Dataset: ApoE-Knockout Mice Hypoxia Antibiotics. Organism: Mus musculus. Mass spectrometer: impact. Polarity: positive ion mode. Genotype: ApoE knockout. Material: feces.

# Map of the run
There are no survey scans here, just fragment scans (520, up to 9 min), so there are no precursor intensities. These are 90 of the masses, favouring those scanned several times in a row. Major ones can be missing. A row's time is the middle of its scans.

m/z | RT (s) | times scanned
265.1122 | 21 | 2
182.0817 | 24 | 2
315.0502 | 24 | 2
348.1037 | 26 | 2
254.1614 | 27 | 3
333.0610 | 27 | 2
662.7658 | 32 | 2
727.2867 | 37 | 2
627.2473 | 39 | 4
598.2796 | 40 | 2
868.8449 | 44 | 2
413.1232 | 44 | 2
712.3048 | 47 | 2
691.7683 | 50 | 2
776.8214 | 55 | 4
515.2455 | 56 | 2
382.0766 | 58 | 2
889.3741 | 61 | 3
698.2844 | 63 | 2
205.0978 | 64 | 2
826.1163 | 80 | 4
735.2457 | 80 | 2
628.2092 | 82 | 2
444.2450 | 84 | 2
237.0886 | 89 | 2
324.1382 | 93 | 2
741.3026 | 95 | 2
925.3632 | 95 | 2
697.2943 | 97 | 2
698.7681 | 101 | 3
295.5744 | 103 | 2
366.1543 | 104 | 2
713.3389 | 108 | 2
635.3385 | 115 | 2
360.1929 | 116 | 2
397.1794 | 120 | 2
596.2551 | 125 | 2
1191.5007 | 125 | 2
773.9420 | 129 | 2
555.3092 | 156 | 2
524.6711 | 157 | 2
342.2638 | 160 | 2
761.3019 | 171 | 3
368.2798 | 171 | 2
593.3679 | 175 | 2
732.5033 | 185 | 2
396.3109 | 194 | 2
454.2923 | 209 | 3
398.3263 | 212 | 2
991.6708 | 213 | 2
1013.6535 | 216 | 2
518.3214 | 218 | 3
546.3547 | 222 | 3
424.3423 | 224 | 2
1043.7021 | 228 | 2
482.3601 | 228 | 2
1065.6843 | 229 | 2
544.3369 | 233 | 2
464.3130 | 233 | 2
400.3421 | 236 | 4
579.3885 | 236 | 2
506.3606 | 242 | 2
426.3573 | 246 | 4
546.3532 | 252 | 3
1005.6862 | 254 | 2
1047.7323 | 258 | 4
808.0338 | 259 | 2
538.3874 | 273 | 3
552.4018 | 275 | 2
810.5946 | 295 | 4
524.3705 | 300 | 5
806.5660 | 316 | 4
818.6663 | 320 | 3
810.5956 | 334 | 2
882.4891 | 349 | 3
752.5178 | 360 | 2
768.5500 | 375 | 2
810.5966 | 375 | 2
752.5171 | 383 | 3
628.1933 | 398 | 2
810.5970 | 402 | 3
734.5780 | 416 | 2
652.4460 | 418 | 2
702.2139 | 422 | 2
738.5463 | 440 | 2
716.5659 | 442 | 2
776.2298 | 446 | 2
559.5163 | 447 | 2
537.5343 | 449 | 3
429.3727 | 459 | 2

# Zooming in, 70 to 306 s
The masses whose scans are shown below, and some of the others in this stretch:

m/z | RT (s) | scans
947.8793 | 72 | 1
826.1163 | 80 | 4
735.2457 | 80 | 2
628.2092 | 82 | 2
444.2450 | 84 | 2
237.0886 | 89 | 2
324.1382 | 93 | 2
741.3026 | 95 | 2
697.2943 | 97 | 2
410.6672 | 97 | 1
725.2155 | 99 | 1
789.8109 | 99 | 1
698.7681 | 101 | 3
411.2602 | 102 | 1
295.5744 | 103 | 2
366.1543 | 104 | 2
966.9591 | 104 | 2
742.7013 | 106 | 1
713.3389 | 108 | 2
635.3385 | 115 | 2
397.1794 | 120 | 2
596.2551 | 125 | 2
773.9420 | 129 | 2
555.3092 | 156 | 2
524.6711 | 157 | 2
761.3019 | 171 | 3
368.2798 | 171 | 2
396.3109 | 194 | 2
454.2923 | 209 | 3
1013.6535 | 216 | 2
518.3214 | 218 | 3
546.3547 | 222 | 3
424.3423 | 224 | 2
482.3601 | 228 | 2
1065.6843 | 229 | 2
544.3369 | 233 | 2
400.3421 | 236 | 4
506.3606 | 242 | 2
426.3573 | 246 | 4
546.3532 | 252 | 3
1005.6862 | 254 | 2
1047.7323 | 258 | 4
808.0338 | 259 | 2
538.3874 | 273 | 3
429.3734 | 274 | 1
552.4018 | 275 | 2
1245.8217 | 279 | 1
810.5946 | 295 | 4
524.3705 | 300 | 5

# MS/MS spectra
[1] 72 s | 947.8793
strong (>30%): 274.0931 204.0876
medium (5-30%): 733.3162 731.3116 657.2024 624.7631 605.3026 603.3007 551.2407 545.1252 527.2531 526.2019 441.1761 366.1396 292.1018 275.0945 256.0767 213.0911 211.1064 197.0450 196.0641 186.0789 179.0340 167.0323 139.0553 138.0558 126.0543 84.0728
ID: Low-mass fragments fit 138.0558 C7H8NO2+.

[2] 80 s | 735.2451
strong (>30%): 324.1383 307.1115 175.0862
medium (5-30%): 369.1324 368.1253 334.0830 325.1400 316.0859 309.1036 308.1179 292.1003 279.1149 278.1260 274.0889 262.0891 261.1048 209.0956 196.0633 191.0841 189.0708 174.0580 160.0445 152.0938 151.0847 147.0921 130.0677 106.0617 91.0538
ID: Tentative composition C32H43N6O10S2+. Class: Carboxylic acids and derivatives.
Fragment ions:
- 191.0841 C7H15N2O2S+
- 175.0862 C10H11N2O+
- 174.0580 C7H12NO2S+
- 152.0938 C6H10N5+
- 147.0921 C9H11N2+
- 130.0677 C6H12NS+
- 91.0538 C7H7+

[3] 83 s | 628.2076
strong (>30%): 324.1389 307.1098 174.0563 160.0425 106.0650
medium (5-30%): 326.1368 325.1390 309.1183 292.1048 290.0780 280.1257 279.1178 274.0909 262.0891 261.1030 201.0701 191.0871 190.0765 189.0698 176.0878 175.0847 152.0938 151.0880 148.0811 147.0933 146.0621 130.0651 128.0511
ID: Low-mass fragments fit 130.0651 C9H8N+, 106.0650 C7H8N+.

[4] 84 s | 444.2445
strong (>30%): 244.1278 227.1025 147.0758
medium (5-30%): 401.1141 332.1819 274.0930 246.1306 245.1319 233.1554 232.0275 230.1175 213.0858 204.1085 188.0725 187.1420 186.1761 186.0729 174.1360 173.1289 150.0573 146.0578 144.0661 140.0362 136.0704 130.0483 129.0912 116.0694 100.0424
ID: C19H34N5O7+; most likely C19H33N5O7 as [M+H]+. No structure assigned. This scan alone may not settle the call.
Fragment ions:
- 332.1819 C14H26N3O6+ loss of C5H8N2O
- 274.0930 C11H16NO7+ loss of C8H18N4
- 244.1278 C10H18N3O4+
- 233.1554 C15H21O2+
- 230.1175 C14H16NO2+
- 227.1025 C10H15N2O4+
- 204.1085 C6H14N5O3+
- 186.0729 C3H12N3O6+
- 174.1360 C6H16N5O+
- 173.1289 C8H17N2O2+
- 147.0758 C5H11N2O3+
- 144.0661 C6H10NO3+
- 129.0912 C7H13O2+

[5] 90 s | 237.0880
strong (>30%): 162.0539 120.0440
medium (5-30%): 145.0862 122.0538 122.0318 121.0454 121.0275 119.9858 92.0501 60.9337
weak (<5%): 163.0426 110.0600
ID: [M+H]+ of C11H12N2O4, probably 2-[(4-acetamidobenzoyl)amino]acetic acid, CC(=O)Nc1ccc(C(=O)NCC(=O)O)cc1. Class: Benzene and substituted derivatives.
Possible structures for C11H12N2O4 [M+H]+ (probability):
- 2-[(4-acetamidobenzoyl)amino]acetic acid, CC(=O)Nc1ccc(C(=O)NCC(=O)O)cc1, p=0.74
- not listed, p=0.26
Fragment ions:
- 162.0539 C9H8NO2+ loss of C2H5NO2
- 121.0275 C7H5O2+ loss of C4H8N2O2
- 120.0440 C7H6NO+ loss of C4H7NO3
- 110.0600 C6H8NO+ loss of C5H5NO3
- 92.0501 C6H6N+ loss of C5H7NO4

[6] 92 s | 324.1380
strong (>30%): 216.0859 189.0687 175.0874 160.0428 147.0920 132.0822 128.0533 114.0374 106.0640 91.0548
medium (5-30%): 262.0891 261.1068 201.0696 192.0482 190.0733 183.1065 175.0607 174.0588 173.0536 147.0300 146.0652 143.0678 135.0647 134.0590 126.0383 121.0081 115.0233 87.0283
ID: [M+H]+ of C15H21N3O3S, probably CC1(C)SC(CNC(=O)C(N)c2ccccc2)NC1C(=O)O.
Possible structures for C15H21N3O3S [M+H]+ (probability):
- CC1(C)SC(CNC(=O)C(N)c2ccccc2)NC1C(=O)O, p=0.76
- not listed, p=0.24
Fragment ions:
- 262.0891 C14H16NO2S+ loss of CH6N2O
- 261.1068 C14H17N2OS+ loss of CH5NO2
- 216.0859 C13H14NS+ loss of C2H8N2O3
- 201.0696 C8H13N2O2S+ loss of C7H9NO
- 192.0482 C10H10NOS+ loss of C5H12N2O2
- 189.0687 C7H13N2O2S+ loss of C8H9NO
- 175.0874 C10H11N2O+ loss of C5H11NO2S
- 174.0588 C7H12NO2S+ loss of C8H10N2O
- 160.0428 C6H10NO2S+ loss of C9H12N2O
- 147.0920 C9H11N2+ loss of C6H11NO3S
- 134.0590 C8H8NO+ loss of C7H14N2O2S
- 128.0533 C6H10NS+ loss of C9H12N2O3
- 126.0383 C6H8NS+ loss of C9H14N2O3
- 114.0374 C5H8NS+
- 106.0640 C7H8N+
- 91.0548 C7H7+ benzyl/tropylium

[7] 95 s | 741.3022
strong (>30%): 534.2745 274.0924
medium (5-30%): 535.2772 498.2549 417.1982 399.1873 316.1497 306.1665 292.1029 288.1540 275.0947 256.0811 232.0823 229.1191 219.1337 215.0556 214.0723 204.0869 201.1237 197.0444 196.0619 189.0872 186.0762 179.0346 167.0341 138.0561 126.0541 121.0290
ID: Low-mass fragments fit 138.0561 C7H8NO2+. Tentative formulas, best first: C29H49N4O18+ 0.12.

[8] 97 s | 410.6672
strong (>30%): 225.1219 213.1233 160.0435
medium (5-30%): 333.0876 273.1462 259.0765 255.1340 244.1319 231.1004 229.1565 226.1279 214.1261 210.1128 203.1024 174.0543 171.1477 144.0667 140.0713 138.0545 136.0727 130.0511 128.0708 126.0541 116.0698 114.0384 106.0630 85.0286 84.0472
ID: Low-mass fragments fit 140.0713 C7H10NO2+, 116.0698 C5H10NO2+, 85.0286 C4H5O2+.

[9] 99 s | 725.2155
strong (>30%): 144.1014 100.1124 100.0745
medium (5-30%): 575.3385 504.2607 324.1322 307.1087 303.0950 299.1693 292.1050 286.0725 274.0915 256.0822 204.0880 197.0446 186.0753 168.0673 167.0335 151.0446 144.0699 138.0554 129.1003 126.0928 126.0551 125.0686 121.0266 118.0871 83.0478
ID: Low-mass fragments fit 118.0871 C5H12NO2+, 100.1124 C6H14N+.

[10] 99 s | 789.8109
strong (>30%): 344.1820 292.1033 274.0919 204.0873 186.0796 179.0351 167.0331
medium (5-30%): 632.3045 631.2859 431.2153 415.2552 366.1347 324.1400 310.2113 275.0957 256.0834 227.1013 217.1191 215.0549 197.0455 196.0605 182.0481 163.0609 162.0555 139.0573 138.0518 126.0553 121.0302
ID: Unassigned.

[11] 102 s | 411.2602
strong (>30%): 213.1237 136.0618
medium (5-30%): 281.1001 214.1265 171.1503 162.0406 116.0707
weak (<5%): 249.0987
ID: [M+H]+ of C20H34N4O5; a weak lead is CC(C)C(N)C(=O)NC(C(=O)N1CCCC1C(=O)N1CCCC1C(=O)O)C(C)C or something close to it. Class: Polypeptides.
Fragment ions:
- 213.1237 C10H17N2O3+ loss of C10H18N2O2
- 171.1503 C9H19N2O+
- 162.0406 C5H8NO5+
- 116.0707 C5H10NO2+

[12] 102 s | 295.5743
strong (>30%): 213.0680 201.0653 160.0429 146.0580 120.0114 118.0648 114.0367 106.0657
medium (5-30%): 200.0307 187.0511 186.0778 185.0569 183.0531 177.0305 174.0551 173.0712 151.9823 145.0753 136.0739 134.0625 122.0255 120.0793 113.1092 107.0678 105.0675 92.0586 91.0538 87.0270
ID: Not annotated.

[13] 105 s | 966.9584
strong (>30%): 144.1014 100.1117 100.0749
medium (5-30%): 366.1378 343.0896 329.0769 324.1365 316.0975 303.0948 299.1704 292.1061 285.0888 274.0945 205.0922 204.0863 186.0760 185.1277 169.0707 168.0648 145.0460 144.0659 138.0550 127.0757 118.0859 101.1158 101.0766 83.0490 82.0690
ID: Low-mass fragments fit 144.0659 C6H10NO3+, 118.0859 C5H12NO2+, 100.1117 C6H14N+.

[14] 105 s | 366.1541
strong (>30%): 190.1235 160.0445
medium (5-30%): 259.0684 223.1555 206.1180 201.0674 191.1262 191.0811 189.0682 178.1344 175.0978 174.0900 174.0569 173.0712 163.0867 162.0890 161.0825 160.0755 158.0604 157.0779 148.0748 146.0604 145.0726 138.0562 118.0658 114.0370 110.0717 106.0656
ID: Tentative composition C18H24NO7+.
Possible structures for C18H23NO7 [M+H]+ (probability):
- CC(C)CC1=CC2C(OC(=O)C3OC(O)(CO)C(O)C3O)=CN=C2C=C1, p=0.10
- not listed, p=0.90
Fragment ions:
- 259.0684 C10H13NO7+•
- 223.1555 C13H21NO2+•
- 206.1180 C12H16NO2+ loss of C6H8O5
- 190.1235 C12H16NO+ loss of C6H8O6
- 178.1344 C12H18O+•
- 175.0978 C8H15O4+ loss of C10H9NO3
- 160.0755 C10H10NO+
- 158.0604 C10H8NO+
- 148.0748 C9H10NO+
- 146.0604 C9H8NO+
- 138.0562 C7H8NO2+
- 118.0658 C8H8N+
- 106.0656 C7H8N+

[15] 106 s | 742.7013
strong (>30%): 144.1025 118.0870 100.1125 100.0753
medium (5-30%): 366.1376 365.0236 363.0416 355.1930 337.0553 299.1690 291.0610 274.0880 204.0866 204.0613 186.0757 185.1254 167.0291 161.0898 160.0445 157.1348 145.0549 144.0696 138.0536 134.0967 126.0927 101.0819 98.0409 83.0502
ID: Low-mass fragments fit 157.1348 C8H17N2O+, 134.0967 C9H12N+, 118.0870 C5H12NO2+, 100.1125 C6H14N+, 83.0502 C5H7O+. Tentative formulas, best first: C49H92NO3+ 0.21.

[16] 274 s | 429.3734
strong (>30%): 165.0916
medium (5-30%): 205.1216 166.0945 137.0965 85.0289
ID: C29H49O2+; most likely C29H48O2 as [M+H]+. No structure assigned. Class: Prenol lipids.
Possible structures for C29H48O2 [M+H]+ (probability):
- Cc1c(C)c2c(c(C)c1O)CCC(C)(C=CCC(C)CCCC(C)CCCC(C)C)O2, p=0.19
- Cc1c(C)c2c(c(C)c1O)CCC(C)(CCCC(C)CCCC(C)CCC1CC1C)O2, p=0.05
- C=C(C)C(CCC(C)CCCC(C)C)CCC1(C)CCc2c(C)c(O)c(C)c(C)c2O1, p=0.04
- CCCCCCCCCCCCCC=CCC1(C)CCc2c(C)c(O)c(C)c(C)c2O1, p=0.03
- not listed, p=0.69
Fragment ions:
- 205.1216 C13H17O2+
- 165.0916 C10H13O2+
- 137.0965 C9H13O+
- 85.0289 C4H5O2+

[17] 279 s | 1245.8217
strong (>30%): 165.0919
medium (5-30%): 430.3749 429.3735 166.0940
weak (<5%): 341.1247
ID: Tentative composition C70H117O18+.
Fragment ions:
- 429.3735 C29H49O2+
- 341.1247 C16H21O8+
- 165.0919 C10H13O2+

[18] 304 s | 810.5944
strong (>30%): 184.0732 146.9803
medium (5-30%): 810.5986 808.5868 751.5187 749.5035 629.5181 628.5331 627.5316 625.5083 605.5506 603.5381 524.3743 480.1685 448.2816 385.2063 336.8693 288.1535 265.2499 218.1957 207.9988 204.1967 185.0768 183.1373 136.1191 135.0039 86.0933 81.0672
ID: Likely the lipid PC 38:4 (C46H84NO8P, [M+H]+).
Fragment ions:
- 810.5986 C46H85NO8P+ precursor
- 628.5331 C40H70NO4+ loss of C6H15O4P
- 605.5506 C39H73O4+
- 603.5381 C39H71O4+
- 524.3743 C26H55NO7P+
- 448.2816 C22H43NO6P+
- 204.1967 C11H26NO2+
- 184.0732 C5H15NO4P+
- 183.1373 C11H19O2+

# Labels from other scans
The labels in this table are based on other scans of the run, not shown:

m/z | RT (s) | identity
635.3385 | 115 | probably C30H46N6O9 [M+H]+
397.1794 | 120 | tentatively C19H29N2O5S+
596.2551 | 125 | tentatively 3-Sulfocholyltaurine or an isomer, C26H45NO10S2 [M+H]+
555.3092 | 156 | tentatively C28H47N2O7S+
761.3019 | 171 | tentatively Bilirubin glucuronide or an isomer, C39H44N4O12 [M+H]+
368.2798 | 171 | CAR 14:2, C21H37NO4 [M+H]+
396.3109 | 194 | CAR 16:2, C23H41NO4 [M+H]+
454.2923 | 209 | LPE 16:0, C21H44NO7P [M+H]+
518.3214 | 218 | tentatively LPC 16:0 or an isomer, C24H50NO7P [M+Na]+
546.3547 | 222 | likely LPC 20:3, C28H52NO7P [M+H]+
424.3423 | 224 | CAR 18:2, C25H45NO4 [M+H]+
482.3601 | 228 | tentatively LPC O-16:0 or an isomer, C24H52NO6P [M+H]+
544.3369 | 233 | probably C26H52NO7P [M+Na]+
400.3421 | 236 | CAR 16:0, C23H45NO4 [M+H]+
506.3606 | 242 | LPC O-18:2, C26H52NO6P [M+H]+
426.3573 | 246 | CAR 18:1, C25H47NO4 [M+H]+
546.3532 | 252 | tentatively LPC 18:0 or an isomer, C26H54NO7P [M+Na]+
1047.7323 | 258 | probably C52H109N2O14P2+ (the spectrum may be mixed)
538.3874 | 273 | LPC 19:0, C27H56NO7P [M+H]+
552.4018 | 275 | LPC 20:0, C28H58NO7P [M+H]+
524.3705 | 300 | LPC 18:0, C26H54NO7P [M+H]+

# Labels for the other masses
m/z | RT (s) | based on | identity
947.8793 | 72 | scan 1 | not assigned
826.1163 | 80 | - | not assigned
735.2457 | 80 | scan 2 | tentatively C32H43N6O10S2+
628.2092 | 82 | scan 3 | not assigned
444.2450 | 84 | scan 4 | probably C19H33N5O7 [M+H]+
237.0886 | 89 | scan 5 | likely 2-[(4-acetamidobenzoyl)amino]acetic acid, C11H12N2O4 [M+H]+
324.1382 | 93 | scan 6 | likely CC1(C)SC(CNC(=O)C(N)c2ccccc2)NC1C(=O)O, C15H21N3O3S [M+H]+
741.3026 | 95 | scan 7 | not assigned
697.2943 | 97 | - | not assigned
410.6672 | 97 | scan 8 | not assigned
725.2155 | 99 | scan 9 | not assigned
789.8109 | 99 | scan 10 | not assigned
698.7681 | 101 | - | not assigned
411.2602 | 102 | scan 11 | tentatively CC(C)C(N)C(=O)NC(C(=O)N1CCCC1C(=O)N1CCCC1C(=O)O)C(C)C or an isomer, C20H34N4O5 [M+H]+
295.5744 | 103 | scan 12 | not assigned
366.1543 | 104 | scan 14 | tentatively C18H24NO7+
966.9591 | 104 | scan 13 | not assigned
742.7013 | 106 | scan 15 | not assigned
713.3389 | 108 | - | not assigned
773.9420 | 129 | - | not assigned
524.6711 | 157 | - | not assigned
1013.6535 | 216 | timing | probably [2M+Na]+ of the molecule that gives 518.3214 (tentatively LPC 16:0 or an isomer)
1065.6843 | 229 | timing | probably [2M+Na]+ of the molecule that gives 544.3369 (C26H52NO7P)
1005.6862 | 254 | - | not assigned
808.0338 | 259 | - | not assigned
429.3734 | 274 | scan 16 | probably C29H48O2 [M+H]+
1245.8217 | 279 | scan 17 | tentatively C70H117O18+
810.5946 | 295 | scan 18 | likely PC 38:4, C46H84NO8P [M+H]+

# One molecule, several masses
- At 218 s, 2 masses probably come from one molecule, tentatively LPC 16:0 or an isomer (C24H50NO7P): 518.3214 [M+Na]+ and 1013.6535 [2M+Na]+.
- At 233 s, 2 masses probably come from one molecule, C26H52NO7P: 544.3369 [M+Na]+ and 1065.6843 [2M+Na]+.